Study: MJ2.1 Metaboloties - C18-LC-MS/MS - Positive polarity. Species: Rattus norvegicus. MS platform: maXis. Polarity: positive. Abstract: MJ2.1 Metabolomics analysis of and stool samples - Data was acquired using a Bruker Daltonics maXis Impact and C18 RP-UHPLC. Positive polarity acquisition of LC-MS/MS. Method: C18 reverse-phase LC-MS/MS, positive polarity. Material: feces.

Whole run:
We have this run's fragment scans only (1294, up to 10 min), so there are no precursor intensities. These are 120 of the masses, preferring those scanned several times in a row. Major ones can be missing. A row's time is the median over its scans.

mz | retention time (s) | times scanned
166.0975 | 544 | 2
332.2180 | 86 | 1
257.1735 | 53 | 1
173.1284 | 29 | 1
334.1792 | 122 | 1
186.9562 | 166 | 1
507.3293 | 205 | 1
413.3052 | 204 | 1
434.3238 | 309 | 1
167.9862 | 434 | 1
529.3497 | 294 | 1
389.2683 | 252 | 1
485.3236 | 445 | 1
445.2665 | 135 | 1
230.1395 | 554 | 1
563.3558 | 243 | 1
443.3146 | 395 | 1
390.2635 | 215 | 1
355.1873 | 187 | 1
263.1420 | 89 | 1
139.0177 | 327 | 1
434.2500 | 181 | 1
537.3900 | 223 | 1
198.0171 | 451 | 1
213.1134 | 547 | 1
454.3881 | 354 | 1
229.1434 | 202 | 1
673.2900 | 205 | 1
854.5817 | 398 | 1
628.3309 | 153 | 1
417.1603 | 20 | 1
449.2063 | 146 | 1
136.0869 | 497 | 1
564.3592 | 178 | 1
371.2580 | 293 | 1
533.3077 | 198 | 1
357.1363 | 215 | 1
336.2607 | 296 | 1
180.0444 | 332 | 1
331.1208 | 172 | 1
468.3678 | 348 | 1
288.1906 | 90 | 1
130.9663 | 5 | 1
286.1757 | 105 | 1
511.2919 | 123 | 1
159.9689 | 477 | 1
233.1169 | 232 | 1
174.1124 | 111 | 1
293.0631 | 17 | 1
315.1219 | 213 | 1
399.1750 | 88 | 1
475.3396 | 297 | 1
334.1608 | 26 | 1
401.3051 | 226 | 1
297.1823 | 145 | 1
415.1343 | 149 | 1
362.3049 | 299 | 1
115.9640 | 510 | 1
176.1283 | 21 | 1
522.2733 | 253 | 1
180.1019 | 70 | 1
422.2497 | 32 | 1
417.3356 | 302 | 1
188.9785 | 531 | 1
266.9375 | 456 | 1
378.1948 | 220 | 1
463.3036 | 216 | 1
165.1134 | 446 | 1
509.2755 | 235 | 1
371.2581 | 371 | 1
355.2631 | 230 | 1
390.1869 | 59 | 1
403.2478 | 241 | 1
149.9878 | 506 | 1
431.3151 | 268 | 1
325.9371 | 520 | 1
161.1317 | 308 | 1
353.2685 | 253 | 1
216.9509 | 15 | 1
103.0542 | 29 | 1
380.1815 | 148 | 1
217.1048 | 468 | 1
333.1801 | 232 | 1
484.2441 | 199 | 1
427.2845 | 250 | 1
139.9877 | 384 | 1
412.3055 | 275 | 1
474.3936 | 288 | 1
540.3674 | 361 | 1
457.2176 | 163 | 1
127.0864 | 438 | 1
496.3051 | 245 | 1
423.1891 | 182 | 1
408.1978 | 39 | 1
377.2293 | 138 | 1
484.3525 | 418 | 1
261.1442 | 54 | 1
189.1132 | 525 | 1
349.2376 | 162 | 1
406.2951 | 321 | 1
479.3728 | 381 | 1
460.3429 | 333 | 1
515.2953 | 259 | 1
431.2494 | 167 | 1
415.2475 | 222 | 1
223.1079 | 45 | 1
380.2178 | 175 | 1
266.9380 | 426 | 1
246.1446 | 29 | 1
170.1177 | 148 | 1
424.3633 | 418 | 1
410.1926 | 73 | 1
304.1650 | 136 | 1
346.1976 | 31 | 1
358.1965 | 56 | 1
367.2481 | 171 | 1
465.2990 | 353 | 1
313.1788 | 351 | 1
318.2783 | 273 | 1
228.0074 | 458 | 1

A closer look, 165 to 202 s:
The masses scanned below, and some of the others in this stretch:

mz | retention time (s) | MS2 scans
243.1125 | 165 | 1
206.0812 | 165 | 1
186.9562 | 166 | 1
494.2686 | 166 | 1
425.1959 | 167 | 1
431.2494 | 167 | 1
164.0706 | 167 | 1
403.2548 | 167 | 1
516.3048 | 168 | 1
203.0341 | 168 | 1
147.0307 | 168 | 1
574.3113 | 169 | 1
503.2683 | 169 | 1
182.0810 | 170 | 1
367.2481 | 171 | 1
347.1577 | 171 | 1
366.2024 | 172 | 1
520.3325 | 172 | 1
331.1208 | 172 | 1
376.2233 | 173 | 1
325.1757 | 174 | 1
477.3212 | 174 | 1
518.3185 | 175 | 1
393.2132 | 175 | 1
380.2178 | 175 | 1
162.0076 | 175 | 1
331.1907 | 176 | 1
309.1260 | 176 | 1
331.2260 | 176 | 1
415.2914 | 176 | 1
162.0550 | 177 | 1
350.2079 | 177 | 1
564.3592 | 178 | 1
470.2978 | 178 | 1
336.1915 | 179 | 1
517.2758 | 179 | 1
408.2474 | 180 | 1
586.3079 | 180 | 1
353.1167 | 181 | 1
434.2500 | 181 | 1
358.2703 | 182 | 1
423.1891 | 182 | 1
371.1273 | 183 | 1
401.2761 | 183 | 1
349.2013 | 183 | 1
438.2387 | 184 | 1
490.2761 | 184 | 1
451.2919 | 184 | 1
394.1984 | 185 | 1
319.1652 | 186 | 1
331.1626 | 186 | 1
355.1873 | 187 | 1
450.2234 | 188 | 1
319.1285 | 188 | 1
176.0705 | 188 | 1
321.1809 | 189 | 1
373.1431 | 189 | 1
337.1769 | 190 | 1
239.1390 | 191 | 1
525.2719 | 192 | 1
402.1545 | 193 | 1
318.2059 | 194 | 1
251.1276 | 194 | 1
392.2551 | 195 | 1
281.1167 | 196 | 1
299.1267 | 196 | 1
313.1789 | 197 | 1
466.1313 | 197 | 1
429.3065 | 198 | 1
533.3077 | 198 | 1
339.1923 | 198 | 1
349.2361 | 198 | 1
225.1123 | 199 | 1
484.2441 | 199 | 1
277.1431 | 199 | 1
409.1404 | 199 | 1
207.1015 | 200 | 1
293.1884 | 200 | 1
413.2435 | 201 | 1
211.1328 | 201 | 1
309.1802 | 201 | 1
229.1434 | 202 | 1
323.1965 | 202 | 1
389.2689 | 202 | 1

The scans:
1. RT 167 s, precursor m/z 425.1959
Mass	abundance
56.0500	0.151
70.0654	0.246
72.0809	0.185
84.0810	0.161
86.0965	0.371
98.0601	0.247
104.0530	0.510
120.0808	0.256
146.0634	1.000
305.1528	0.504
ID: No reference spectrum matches. Formula: undetermined. Low-mass fragments fit 120.0808 C8H10N+, 98.0601 C5H8NO+, 86.0965 C5H12N+, 84.0810 C5H10N+, 72.0809 C4H10N+, 70.0654 C4H8N+, 56.0500 C3H6N+. Possible markers: 120.0808 (phenylalanine immonium), 86.0965 (leucine or isoleucine immonium), 84.0810 (lysine or pipecolate immonium).

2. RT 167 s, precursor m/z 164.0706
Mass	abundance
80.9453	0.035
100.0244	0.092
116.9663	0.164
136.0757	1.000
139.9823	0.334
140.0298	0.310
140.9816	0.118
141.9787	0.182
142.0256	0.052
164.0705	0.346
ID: The ion is C9H10NO2+. Another ion of the same compound would help confirm this.

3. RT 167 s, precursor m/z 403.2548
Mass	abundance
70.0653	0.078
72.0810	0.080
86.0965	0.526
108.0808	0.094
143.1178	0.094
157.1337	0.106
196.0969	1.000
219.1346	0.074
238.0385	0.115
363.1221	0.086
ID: Best ion formula, uncertain: C18H35N4O6+. Another ion of the same compound would help confirm this. Confidence 0.62.
Peaks:
  70.0653 C4H8N+
  72.0810 C4H10N+
  86.0965 C5H12N+
  108.0808 C7H10N+
  143.1178 C7H15N2O+
  157.1337 C8H17N2O+
  196.0969 C10H14NO3+
  219.1346 C9H19N2O4+

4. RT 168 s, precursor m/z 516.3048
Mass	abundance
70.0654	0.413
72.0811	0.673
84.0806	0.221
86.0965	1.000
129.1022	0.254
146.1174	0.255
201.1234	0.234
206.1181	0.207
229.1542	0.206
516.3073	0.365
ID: Ion C23H42N5O8+, likely [M+H]+ of C23H41N5O8; structure open. Confidence 0.87.
Peaks:
  70.0654 C4H8N+
  72.0811 C4H10N+
  84.0806 C5H10N+
  86.0965 C5H12N+
  129.1022 C6H13N2O+
  146.1174 C7H16NO2+
  201.1234 C9H17N2O3+
  206.1181 C12H16NO2+
  229.1542 C11H21N2O3+
  516.3073 C23H42N5O8+ precursor

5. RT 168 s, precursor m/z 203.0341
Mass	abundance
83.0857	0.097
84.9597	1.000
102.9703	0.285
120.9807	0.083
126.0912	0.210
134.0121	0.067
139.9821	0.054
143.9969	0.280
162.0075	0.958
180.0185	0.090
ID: Probably not a sample metabolite as such: calcium adduct ion, CaC5H11N2O4+. Confidence 0.66.

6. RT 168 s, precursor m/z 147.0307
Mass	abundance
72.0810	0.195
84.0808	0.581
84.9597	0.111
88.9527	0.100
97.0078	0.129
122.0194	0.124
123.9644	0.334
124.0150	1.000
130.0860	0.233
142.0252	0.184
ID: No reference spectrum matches. Formula: undetermined.

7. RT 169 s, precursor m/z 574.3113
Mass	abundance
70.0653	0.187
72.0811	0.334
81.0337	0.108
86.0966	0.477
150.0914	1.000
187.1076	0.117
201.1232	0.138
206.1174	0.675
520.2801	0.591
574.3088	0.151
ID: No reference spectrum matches. Ranked ion formulas (unconfirmed): C30H44N3O8+, score 0.17. Precursor loses 3 H2O to 520.2801. Low-mass fragments fit 150.0914 C9H12NO+, 86.0966 C5H12N+, 81.0337 C5H5O+, 72.0811 C4H10N+, 70.0653 C4H8N+. Possible markers: 86.0966 (leucine or isoleucine immonium), 70.0653 (proline immonium).

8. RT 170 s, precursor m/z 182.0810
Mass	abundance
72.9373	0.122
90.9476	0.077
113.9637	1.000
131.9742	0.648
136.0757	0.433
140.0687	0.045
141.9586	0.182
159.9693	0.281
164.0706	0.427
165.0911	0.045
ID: Best ion formula, uncertain: C9H12NO3+. Much of the strong signal is not assigned to this ion.

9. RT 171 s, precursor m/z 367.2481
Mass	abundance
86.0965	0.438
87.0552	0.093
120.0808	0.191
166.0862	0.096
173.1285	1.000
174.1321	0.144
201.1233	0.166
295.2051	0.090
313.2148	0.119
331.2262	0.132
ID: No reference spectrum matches. Formula: undetermined. Precursor loses 2 H2O to 331.2262. Low-mass fragments fit 173.1285 C8H17N2O2+, 120.0808 C8H10N+, 87.0552 C3H7N2O+, 86.0965 C5H12N+. Possible markers: 120.0808 (phenylalanine immonium), 86.0965 (leucine or isoleucine immonium).

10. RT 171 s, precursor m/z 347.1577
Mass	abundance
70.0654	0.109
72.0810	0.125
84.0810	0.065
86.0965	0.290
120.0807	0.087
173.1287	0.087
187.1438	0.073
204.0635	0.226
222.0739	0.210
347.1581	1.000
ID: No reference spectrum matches. Formula: undetermined. Low-mass fragments fit 173.1287 C8H17N2O2+, 120.0807 C8H10N+, 86.0965 C5H12N+, 84.0810 C5H10N+, 72.0810 C4H10N+, 70.0654 C4H8N+. Possible markers: 120.0807 (phenylalanine immonium), 86.0965 (leucine or isoleucine immonium), 84.0810 (lysine or pipecolate immonium).

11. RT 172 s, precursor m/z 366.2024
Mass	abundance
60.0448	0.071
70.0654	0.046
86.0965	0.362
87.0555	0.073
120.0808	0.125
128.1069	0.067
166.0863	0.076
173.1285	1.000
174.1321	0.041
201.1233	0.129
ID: [M+H]+ of C18H27N3O5; a weak lead is Ser-Leu-Phe, CC(C)CC(NC(=O)C(N)CO)C(=O)NC(Cc1ccccc1)C(=O)O or something close to it. Confidence 0.53. Class: Polypeptides.
Structure candidates for C18H27N3O5 [M+H]+, most likely first:
  Ser-Leu-Phe, CC(C)CC(NC(=O)C(N)CO)C(=O)NC(Cc1ccccc1)C(=O)O 0.26
  Ser-Ile-Phe, CCC(C)C(NC(=O)C(N)CO)C(=O)NC(Cc1ccccc1)C(=O)O 0.07
  something else 0.67
Peaks:
  60.0448 C2H6NO+
  70.0654 C4H8N+
  86.0965 C5H12N+
  87.0555 C3H7N2O+
  120.0808 C8H10N+
  128.1069 C7H14NO+
  166.0863 C9H12NO2+
  173.1285 C8H17N2O2+
  201.1233 C9H17N2O3+

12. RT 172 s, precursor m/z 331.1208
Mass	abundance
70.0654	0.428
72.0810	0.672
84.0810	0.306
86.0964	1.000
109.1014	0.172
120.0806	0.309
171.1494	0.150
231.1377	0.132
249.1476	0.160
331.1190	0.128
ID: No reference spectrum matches. Formula: undetermined. Low-mass fragments fit 120.0806 C8H10N+, 109.1014 C8H13+, 86.0964 C5H12N+, 84.0810 C5H10N+, 72.0810 C4H10N+, 70.0654 C4H8N+. Possible markers: 120.0806 (phenylalanine immonium), 86.0964 (leucine or isoleucine immonium), 84.0810 (lysine or pipecolate immonium).

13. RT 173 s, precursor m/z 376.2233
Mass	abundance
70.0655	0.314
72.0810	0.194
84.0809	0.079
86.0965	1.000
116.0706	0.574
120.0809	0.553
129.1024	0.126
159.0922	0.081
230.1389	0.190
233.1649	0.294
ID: [M+H]+ of C20H29N3O4; a weak lead is Leu-Phe-Pro, CC(C)CC(N)C(=O)NC(Cc1ccccc1)C(=O)N1CCCC1C(=O)O or something close to it. Confidence 0.52.
Structure candidates for C20H29N3O4 [M+H]+, most likely first:
  Leu-Phe-Pro, CC(C)CC(N)C(=O)NC(Cc1ccccc1)C(=O)N1CCCC1C(=O)O 0.25
  Ile-Phe-Pro, CCC(C)C(N)C(=O)NC(Cc1ccccc1)C(=O)N1CCCC1C(=O)O 0.09
  Phe-Leu-Pro, CC(C)CC(NC(=O)C(N)Cc1ccccc1)C(=O)N1CCCC1C(=O)O 0.04
  Phe-Ile-Pro, CCC(C)C(NC(=O)C(N)Cc1ccccc1)C(=O)N1CCCC1C(=O)O 0.04
  something else 0.58
Peaks:
  70.0655 C4H8N+
  72.0810 C4H10N+
  84.0809 C5H10N+
  86.0965 C5H12N+
  116.0706 C5H10NO2+
  120.0809 C8H10N+
  129.1024 C6H13N2O+
  159.0922 C10H11N2+
  230.1389 C11H20NO4+
  233.1649 C14H21N2O+

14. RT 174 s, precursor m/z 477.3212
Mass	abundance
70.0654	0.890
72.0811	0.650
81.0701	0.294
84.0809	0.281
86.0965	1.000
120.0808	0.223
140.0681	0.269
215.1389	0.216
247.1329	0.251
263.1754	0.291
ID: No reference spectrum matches. Formula: undetermined. Low-mass fragments fit 120.0808 C8H10N+, 86.0965 C5H12N+, 84.0809 C5H10N+, 81.0701 C6H9+, 72.0811 C4H10N+, 70.0654 C4H8N+. Possible markers: 120.0808 (phenylalanine immonium), 86.0965 (leucine or isoleucine immonium), 84.0809 (lysine or pipecolate immonium).

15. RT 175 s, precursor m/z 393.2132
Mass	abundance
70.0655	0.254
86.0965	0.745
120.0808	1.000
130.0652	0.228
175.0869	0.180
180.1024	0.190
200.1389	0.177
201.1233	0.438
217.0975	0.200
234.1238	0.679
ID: [M+H]+ of C19H28N4O5; a weak lead is Asn-Phe-Leu, CC(C)CC(NC(=O)C(Cc1ccccc1)NC(=O)C(N)CC(N)=O)C(=O)O or something close to it. Confidence 0.52. Class: Polypeptides.
Structure candidates for C19H28N4O5 [M+H]+, most likely first:
  Asn-Phe-Leu, CC(C)CC(NC(=O)C(Cc1ccccc1)NC(=O)C(N)CC(N)=O)C(=O)O 0.32
  Asn-Phe-Ile, CCC(C)C(NC(=O)C(Cc1ccccc1)NC(=O)C(N)CC(N)=O)C(=O)O 0.09
  something else 0.59
Peaks:
  70.0655 C4H8N+
  86.0965 C5H12N+
  120.0808 C8H10N+
  130.0652 C9H8N+
  175.0869 C10H11N2O+
  180.1024 C10H14NO2+
  200.1389 C9H18N3O2+
  201.1233 C9H17N2O3+
  217.0975 C12H13N2O2+
  234.1238 C12H16N3O2+

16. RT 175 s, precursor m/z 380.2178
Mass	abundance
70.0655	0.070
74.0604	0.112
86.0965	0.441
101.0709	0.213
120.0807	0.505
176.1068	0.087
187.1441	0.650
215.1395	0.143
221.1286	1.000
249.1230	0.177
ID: Ion C19H30N3O5+, likely [M+H]+ of C19H29N3O5; structure open. Confidence 1.00. Class: Polypeptides.
Structure candidates for C19H29N3O5 [M+H]+, most likely first:
  Thr-Phe-Ile, CCC(C)C(NC(=O)C(Cc1ccccc1)NC(=O)C(N)C(C)O)C(=O)O 0.16
  Thr-Phe-Leu, CC(C)CC(NC(=O)C(Cc1ccccc1)NC(=O)C(N)C(C)O)C(=O)O 0.05
  something else 0.79
Peaks:
  70.0655 C4H8N+
  74.0604 C3H8NO+
  86.0965 C5H12N+
  101.0709 C4H9N2O+
  120.0807 C8H10N+
  176.1068 C11H14NO+
  187.1441 C9H19N2O2+
  215.1395 C10H19N2O3+
  221.1286 C12H17N2O2+
  249.1230 C13H17N2O3+

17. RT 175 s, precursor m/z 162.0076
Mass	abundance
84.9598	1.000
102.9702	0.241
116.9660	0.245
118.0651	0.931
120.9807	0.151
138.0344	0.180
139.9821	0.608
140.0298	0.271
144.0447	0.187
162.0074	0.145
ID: Reads as inorganic or metal-containing ion. Confidence 0.80.

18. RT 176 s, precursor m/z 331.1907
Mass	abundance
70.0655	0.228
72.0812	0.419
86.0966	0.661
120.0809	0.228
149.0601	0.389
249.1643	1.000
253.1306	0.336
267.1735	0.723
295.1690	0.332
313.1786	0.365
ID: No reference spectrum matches. Formula: undetermined. Precursor loses 2 H2O to 295.1690. Low-mass fragments fit 120.0809 C8H10N+, 86.0966 C5H12N+, 72.0812 C4H10N+, 70.0655 C4H8N+. Possible markers: 120.0809 (phenylalanine immonium), 86.0966 (leucine or isoleucine immonium), 70.0655 (proline immonium).

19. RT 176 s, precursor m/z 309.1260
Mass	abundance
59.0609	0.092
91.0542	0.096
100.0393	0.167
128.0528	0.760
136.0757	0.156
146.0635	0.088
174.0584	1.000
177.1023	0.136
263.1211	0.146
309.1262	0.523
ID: [M+H]+ of C15H20N2O3S, probably benzylpenilloic acid, CC1(C)SC(CNC(=O)Cc2ccccc2)NC1C(=O)O. Confidence 0.78. Class: Carboxylic acids and derivatives.
Structure candidates for C15H20N2O3S [M+H]+, most likely first:
  benzylpenilloic acid, CC1(C)SC(CNC(=O)Cc2ccccc2)NC1C(=O)O 0.78
  something else 0.22
Peaks:
  59.0609 C2H7N2+
  91.0542 C7H7+ benzyl/tropylium
  100.0393 C4H6NO2+
  128.0528 C6H10NS+
  136.0757 C8H10NO+ (*NC(=O)Cc1ccccc1)
  146.0635 C6H12NOS+
  174.0584 C7H12NO2S+ (*CC1NC(C(=O)O)C(C)(C)S1)
  177.1023 C10H13N2O+
  263.1211 C14H19N2OS+
  309.1262 C15H21N2O3S+ precursor

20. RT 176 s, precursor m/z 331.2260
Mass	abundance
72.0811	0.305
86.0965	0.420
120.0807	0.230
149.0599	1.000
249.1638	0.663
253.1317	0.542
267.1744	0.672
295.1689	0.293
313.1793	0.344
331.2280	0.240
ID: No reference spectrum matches. Formula: undetermined. Low-mass fragments fit 120.0807 C8H10N+, 86.0965 C5H12N+, 72.0811 C4H10N+. Possible markers: 120.0807 (phenylalanine immonium), 86.0965 (leucine or isoleucine immonium).

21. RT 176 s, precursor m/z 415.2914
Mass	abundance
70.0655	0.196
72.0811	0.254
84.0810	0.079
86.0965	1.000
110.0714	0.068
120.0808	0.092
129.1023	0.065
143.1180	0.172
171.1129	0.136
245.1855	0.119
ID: [M+H]+ of C20H38N4O5; a weak lead is CC(C)CC(NC(=O)C(CC(C)C)NC(=O)C(NC(=O)C(C)N)C(C)C)C(=O)O or something close to it. Confidence 0.51. Class: Polypeptides.
Peaks:
  70.0655 C4H8N+
  72.0811 C4H10N+
  84.0810 C5H10N+
  86.0965 C5H12N+
  110.0714 C5H8N3+
  120.0808 C8H10N+
  129.1023 C6H13N2O+
  143.1180 C7H15N2O+
  171.1129 C8H15N2O2+
  245.1855 C12H25N2O3+

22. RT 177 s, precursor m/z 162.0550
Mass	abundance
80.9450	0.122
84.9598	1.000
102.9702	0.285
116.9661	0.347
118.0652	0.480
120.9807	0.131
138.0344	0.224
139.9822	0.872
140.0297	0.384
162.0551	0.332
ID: Probably not a sample metabolite as such: magnesium adduct ion, MgC3H12N3OS+. Confidence 0.56.

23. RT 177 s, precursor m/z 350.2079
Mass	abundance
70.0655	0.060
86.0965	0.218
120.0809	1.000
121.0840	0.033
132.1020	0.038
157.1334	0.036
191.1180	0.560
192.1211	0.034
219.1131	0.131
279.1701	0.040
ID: Ion C18H28N3O4+, likely [M+H]+ of C18H27N3O4; structure open. Confidence 0.98.
Structure candidates for C18H27N3O4 [M+H]+, most likely first:
  Ala-Phe-Leu, CC(C)CC(NC(=O)C(Cc1ccccc1)NC(=O)C(C)N)C(=O)O 0.16
  Ala-Phe-Ile, CCC(C)C(NC(=O)C(Cc1ccccc1)NC(=O)C(C)N)C(=O)O 0.12
  something else 0.72
Peaks:
  70.0655 C4H8N+
  86.0965 C5H12N+
  120.0809 C8H10N+
  191.1180 C11H15N2O+
  219.1131 C12H15N2O2+
  279.1701 C15H23N2O3+

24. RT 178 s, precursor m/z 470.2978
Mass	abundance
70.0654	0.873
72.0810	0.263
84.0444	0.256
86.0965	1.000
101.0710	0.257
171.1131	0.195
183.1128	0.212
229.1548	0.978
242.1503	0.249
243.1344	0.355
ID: Ion C22H40N5O6+, likely [M+H]+ of C22H39N5O6; structure open. Confidence 0.86.
Peaks:
  70.0654 C4H8N+
  72.0810 C4H10N+
  84.0444 C4H6NO+
  86.0965 C5H12N+
  101.0710 C4H9N2O+
  171.1131 C8H15N2O2+
  183.1128 C9H15N2O2+
  229.1548 C11H21N2O3+
  242.1503 C11H20N3O3+
  243.1344 C11H19N2O4+

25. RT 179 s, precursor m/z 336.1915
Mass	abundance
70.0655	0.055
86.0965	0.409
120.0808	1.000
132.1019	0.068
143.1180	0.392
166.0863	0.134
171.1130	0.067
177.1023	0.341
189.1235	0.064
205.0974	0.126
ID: [M+H]+ of C17H25N3O4; a weak lead is Gly-Leu-Phe, CC(C)CC(NC(=O)CN)C(=O)NC(Cc1ccccc1)C(=O)O or something close to it. Confidence 0.52. Class: Carboxylic acids and derivatives.
Structure candidates for C17H25N3O4 [M+H]+, most likely first:
  Gly-Leu-Phe, CC(C)CC(NC(=O)CN)C(=O)NC(Cc1ccccc1)C(=O)O 0.29
  Gly-Phe-Leu, CC(C)CC(NC(=O)C(Cc1ccccc1)NC(=O)CN)C(=O)O 0.05
  Gly-Phe-Ile, CCC(C)C(NC(=O)C(Cc1ccccc1)NC(=O)CN)C(=O)O 0.05
  Gly-Ile-Phe, CCC(C)C(NC(=O)CN)C(=O)NC(Cc1ccccc1)C(=O)O 0.05
  something else 0.56
Peaks:
  70.0655 C4H8N+
  86.0965 C5H12N+
  120.0808 C8H10N+
  132.1019 C6H14NO2+
  143.1180 C7H15N2O+
  166.0863 C9H12NO2+
  171.1130 C8H15N2O2+
  177.1023 C10H13N2O+
  189.1235 C8H17N2O3+
  205.0974 C11H13N2O2+

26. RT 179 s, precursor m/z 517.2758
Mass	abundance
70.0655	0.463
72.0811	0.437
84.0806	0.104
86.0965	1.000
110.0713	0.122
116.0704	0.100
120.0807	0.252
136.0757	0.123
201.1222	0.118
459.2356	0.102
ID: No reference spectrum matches. Formula: undetermined. Low-mass fragments fit 136.0757 C8H10NO+, 120.0807 C8H10N+, 116.0704 C5H10NO2+, 110.0713 C5H8N3+, 86.0965 C5H12N+, 84.0806 C5H10N+, 72.0811 C4H10N+, 70.0655 C4H8N+. Possible markers: 120.0807 (phenylalanine immonium), 86.0965 (leucine or isoleucine immonium), 70.0655 (proline immonium).

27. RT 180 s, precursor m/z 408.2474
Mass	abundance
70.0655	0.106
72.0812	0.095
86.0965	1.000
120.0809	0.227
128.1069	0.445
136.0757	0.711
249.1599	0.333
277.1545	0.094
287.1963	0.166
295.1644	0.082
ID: Ion C21H34N3O5+, likely [M+H]+ of C21H33N3O5; structure open. This scan alone may not settle the call. Confidence 0.81.
Peaks:
  70.0655 C4H8N+
  72.0812 C4H10N+
  86.0965 C5H12N+
  120.0809 C8H10N+
  128.1069 C7H14NO+
  136.0757 C8H10NO+
  249.1599 C14H21N2O2+
  277.1545 C15H21N2O3+
  287.1963 C14H27N2O4+
  295.1644 C15H23N2O4+

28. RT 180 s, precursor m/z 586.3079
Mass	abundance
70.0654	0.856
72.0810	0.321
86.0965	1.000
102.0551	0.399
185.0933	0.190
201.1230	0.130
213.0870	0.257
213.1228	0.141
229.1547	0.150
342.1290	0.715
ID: [M+H]+ of C26H43N5O10; a weak lead is CCC(C)C(NC(=O)C(CC(=O)O)NC(=O)C(NC(=O)C1CCCN1C(=O)C(N)CCC(=O)O)C(C)CC)C(=O)O or something close to it. Confidence 0.52. Class: Polypeptides.
Peaks:
  70.0654 C4H8N+
  72.0810 C4H10N+
  86.0965 C5H12N+
  102.0551 C4H8NO2+
  201.1230 C9H17N2O3+
  213.0870 C9H13N2O4+
  213.1228 C10H17N2O3+
  229.1547 C11H21N2O3+
  342.1290 C14H20N3O7+

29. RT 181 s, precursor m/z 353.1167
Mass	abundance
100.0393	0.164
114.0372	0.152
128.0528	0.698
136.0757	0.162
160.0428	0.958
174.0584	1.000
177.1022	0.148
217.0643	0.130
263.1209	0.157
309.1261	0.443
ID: Tentatively Benzylpenicilloic acid, CC1(C)SC(C(NC(=O)Cc2ccccc2)C(=O)O)NC1C(=O)O (C16H20N2O5S, [M+H]+). Confidence 0.70. Class: Carboxylic acids and derivatives.
Structure candidates for C16H20N2O5S [M+H]+, most likely first:
  Benzylpenicilloic acid, CC1(C)SC(C(NC(=O)Cc2ccccc2)C(=O)O)NC1C(=O)O 0.70
  CC1(C)C(C(=O)O)N2C(=O)C(NC(=O)Cc3ccccc3)C2[SH]1O 0.07
  something else 0.23
Peaks:
  100.0393 C4H6NO2+
  114.0372 C5H8NS+
  128.0528 C6H10NS+
  136.0757 C8H10NO+
  160.0428 C6H10NO2S+
  174.0584 C7H12NO2S+
  177.1022 C10H13N2O+
  217.0643 C8H13N2O3S+
  263.1209 C14H19N2OS+
  309.1261 C15H21N2O3S+

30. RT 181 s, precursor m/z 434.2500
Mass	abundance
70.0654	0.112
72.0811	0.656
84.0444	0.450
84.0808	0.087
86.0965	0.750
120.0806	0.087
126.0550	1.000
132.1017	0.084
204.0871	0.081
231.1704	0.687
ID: Ion C19H36N3O8+, likely [M+H]+ of C19H35N3O8; structure open. Confidence 0.88.
Peaks:
  70.0654 C4H8N+
  72.0811 C4H10N+
  84.0444 C4H6NO+
  84.0808 C5H10N+
  86.0965 C5H12N+
  120.0806 C8H10N+
  126.0550 C6H8NO2+
  132.1017 C6H14NO2+
  204.0871 C8H14NO5+
  231.1704 C11H23N2O3+

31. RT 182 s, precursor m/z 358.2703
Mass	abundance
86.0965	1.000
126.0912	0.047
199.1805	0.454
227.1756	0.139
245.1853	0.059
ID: Ion C18H36N3O4+, likely [M+H]+ of C18H35N3O4; structure open. Confidence 0.99.
Structure candidates for C18H35N3O4 [M+H]+, most likely first:
  Leu-leu-leu, CC(C)CC(N)C(=O)NC(CC(C)C)C(=O)NC(CC(C)C)C(=O)O 0.15
  Ile-Ile-Ile, CCC(C)C(N)C(=O)NC(C(=O)NC(C(=O)O)C(C)CC)C(C)CC 0.04
  something else 0.81
Peaks:
  86.0965 C5H12N+
  126.0912 C7H12NO+
  199.1805 C11H23N2O+
  227.1756 C12H23N2O2+
  245.1853 C12H25N2O3+

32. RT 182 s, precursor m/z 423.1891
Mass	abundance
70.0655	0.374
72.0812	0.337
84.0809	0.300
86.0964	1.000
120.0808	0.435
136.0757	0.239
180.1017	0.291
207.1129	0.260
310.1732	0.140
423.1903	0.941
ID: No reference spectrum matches. Formula: undetermined. Low-mass fragments fit 136.0757 C8H10NO+, 120.0808 C8H10N+, 86.0964 C5H12N+, 84.0809 C5H10N+, 72.0812 C4H10N+, 70.0655 C4H8N+. Possible markers: 136.0757 (tyrosine immonium), 120.0808 (phenylalanine immonium), 86.0964 (leucine or isoleucine immonium).

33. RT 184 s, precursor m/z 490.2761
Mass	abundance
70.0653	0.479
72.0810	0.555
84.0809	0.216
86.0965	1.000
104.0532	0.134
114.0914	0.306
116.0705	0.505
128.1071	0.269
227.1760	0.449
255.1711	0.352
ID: Ion C22H40N3O9+, likely [M+H]+ of C22H39N3O9; structure open. Confidence 0.89. Class: Carboxylic acids and derivatives.
Peaks:
  70.0653 C4H8N+
  72.0810 C4H10N+
  84.0809 C5H10N+
  86.0965 C5H12N+
  114.0914 C6H12NO+
  116.0705 C5H10NO2+
  128.1071 C7H14NO+
  227.1760 C12H23N2O2+
  255.1711 C13H23N2O3+

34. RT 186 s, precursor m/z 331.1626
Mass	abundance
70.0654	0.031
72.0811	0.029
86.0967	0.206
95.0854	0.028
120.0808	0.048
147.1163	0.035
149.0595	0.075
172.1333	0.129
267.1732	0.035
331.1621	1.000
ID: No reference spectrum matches. Formula: undetermined. Low-mass fragments fit 172.1333 C9H18NO2+, 147.1163 C11H15+, 120.0808 C8H10N+, 95.0854 C7H11+, 86.0967 C5H12N+, 72.0811 C4H10N+, 70.0654 C4H8N+. Possible markers: 120.0808 (phenylalanine immonium), 86.0967 (leucine or isoleucine immonium).

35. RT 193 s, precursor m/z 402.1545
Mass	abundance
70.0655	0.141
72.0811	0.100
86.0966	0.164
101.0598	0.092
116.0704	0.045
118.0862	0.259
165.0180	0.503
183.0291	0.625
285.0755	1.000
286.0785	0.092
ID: Best ion formula, uncertain: C21H24NO7+. Confidence 0.66.
Peaks:
  101.0598 C5H9O2+
  165.0180 C8H5O4+
  183.0291 C8H7O5+
  285.0755 C16H13O5+

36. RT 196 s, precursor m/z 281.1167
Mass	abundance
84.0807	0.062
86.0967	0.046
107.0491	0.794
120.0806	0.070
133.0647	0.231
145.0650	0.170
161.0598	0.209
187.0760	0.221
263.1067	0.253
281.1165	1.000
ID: The ion is C18H17O3+. Confidence 1.00.
Structure candidates, most likely first:
  Enterolactone, O=C1OCC(Cc2cccc(O)c2)C1Cc1cccc(O)c1 as [M+H-H2O]+ 0.24
  O=CC(=Cc1ccc(O)cc1)CC=Cc1ccc(O)cc1 as [M+H]+ 0.09
  something else 0.67
Peaks:
  107.0491 C7H7O+
  133.0647 C9H9O+
  145.0650 C10H9O+
  161.0598 C10H9O2+
  187.0760 C12H11O2+
  263.1067 C18H15O2+
  281.1165 C18H17O3+ precursor

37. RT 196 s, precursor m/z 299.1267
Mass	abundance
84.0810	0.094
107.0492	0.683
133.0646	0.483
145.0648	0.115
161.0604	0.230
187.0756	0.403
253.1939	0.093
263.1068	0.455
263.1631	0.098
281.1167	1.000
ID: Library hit: Enterolactone; C18H18O4; [M+H]+; O=C1OCC(Cc2cccc(O)c2)C1Cc1cccc(O)c1. Class: Lignans, neolignans and related compounds > Furanoid lignans.
Peaks:
  107.0492 C7H7O+ (*Cc1cccc(O)c1)
  133.0646 C9H9O+
  145.0648 C10H9O+
  161.0604 C10H9O2+
  187.0756 C12H11O2+
  263.1068 C18H15O2+
  281.1167 C18H17O3+

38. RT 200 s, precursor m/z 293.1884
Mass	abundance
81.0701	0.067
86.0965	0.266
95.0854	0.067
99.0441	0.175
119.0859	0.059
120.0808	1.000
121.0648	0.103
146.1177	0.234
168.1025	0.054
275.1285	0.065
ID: Ion C16H25N2O3+, likely [M+H]+ of C16H24N2O3; structure open. Confidence 0.72.
Structure candidates for C16H24N2O3 [M+H]+, most likely first:
  COC(=O)C(CC(C)C)NC(=O)C(N)Cc1ccccc1 0.11
  something else 0.89
Peaks:
  81.0701 C6H9+
  86.0965 C5H12N+
  95.0854 C7H11+
  99.0441 C5H7O2+
  119.0859 C9H11+
  120.0808 C8H10N+
  121.0648 C8H9O+
  146.1177 C7H16NO2+
  168.1025 C9H14NO2+

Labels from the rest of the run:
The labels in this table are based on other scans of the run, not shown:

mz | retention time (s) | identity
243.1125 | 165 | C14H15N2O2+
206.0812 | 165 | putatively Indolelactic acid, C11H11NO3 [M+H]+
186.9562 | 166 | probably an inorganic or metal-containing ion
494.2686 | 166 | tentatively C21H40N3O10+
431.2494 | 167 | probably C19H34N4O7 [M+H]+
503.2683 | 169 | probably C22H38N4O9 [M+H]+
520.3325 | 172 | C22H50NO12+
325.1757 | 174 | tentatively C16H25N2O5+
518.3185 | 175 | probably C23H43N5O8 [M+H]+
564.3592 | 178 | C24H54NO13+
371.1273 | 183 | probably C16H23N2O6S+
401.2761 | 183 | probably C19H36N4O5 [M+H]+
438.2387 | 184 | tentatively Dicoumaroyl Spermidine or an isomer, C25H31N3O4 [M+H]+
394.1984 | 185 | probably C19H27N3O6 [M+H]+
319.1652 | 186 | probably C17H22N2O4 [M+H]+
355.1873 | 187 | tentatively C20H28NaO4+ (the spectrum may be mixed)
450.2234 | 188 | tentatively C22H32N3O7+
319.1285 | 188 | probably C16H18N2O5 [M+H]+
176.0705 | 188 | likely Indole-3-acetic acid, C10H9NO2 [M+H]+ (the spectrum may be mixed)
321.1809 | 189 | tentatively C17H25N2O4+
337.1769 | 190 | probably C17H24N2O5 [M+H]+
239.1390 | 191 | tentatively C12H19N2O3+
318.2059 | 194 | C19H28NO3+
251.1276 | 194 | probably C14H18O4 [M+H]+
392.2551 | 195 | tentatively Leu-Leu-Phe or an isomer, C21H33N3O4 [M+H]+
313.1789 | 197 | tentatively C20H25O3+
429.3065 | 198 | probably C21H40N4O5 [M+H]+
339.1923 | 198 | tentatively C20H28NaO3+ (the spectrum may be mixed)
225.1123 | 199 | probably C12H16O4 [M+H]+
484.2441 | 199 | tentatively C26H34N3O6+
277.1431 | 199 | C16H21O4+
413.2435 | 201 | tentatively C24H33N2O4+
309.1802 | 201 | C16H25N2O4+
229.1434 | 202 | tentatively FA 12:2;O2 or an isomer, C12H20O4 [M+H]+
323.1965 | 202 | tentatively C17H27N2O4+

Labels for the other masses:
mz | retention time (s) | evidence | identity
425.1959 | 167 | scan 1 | unassigned
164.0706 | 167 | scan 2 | probably C9H10NO2+
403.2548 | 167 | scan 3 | tentatively C18H35N4O6+
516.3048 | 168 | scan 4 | probably C23H41N5O8 [M+H]+
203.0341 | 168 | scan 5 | probably a calcium adduct ion
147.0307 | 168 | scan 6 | unassigned
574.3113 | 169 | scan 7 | unassigned
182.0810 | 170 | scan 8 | tentatively C9H12NO3+ (the spectrum may be mixed)
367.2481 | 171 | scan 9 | unassigned
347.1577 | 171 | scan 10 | unassigned
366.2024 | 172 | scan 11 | tentatively Ser-Leu-Phe or an isomer, C18H27N3O5 [M+H]+
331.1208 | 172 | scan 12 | unassigned
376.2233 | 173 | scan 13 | tentatively Leu-Phe-Pro or an isomer, C20H29N3O4 [M+H]+
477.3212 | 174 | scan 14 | unassigned
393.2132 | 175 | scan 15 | tentatively Asn-Phe-Leu or an isomer, C19H28N4O5 [M+H]+
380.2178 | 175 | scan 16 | probably C19H29N3O5 [M+H]+
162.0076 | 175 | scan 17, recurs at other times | probably an inorganic or metal-containing ion (perhaps background, or a peak's tail)
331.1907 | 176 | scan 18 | unassigned
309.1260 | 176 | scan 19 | likely benzylpenilloic acid, C15H20N2O3S [M+H]+
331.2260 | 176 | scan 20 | unassigned
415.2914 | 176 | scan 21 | tentatively CC(C)CC(NC(=O)C(CC(C)C)NC(=O)C(NC(=O)C(C)N)C(C)C)C(=O)O or an isomer, C20H38N4O5 [M+H]+
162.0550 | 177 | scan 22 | probably a magnesium adduct ion
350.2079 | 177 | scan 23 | probably C18H27N3O4 [M+H]+
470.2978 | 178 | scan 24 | probably C22H39N5O6 [M+H]+
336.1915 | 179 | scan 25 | tentatively Gly-Leu-Phe or an isomer, C17H25N3O4 [M+H]+
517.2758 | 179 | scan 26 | unassigned
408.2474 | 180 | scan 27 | probably C21H33N3O5 [M+H]+
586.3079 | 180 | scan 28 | tentatively CCC(C)C(NC(=O)C(CC(=O)O)NC(=O)C(NC(=O)C1CCCN1C(=O)C(N)CCC(=O)O)C(C)CC)C(=O)O or an isomer, C26H43N5O10 [M+H]+
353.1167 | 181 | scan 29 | tentatively Benzylpenicilloic acid, C16H20N2O5S [M+H]+
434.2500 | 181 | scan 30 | probably C19H35N3O8 [M+H]+
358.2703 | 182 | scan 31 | probably C18H35N3O4 [M+H]+
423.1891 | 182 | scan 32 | unassigned
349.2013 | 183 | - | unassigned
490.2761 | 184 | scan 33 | probably C22H39N3O9 [M+H]+
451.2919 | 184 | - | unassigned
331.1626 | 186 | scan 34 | unassigned
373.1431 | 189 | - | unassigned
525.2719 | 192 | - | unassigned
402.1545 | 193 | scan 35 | tentatively C21H24NO7+
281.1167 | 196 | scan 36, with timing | probably [M+H-H2O]+ of the molecule that gives 299.1267 (putatively Enterolactone)
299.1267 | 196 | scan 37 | putatively Enterolactone, C18H18O4 [M+H]+
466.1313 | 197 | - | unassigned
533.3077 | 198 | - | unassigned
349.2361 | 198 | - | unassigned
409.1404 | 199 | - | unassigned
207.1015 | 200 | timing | probably [M+H-H2O]+ of the molecule that gives 225.1123 (C12H16O4)
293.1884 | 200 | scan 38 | probably C16H24N2O3 [M+H]+
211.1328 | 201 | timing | probably [M+H-H2O]+ of the molecule that gives 229.1434 (tentatively FA 12:2;O2 or an isomer)
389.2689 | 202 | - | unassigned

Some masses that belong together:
- At 196 s, 2 masses probably come from one molecule, putatively Enterolactone (C18H18O4): 299.1267 [M+H]+ and 281.1167 [M+H-H2O]+.
- At 199 s, 2 masses probably come from one molecule, C12H16O4: 225.1123 [M+H]+ and 207.1015 [M+H-H2O]+.
- At 202 s, 2 masses probably come from one molecule, tentatively FA 12:2;O2 or an isomer (C12H20O4): 229.1434 [M+H]+ and 211.1328 [M+H-H2O]+.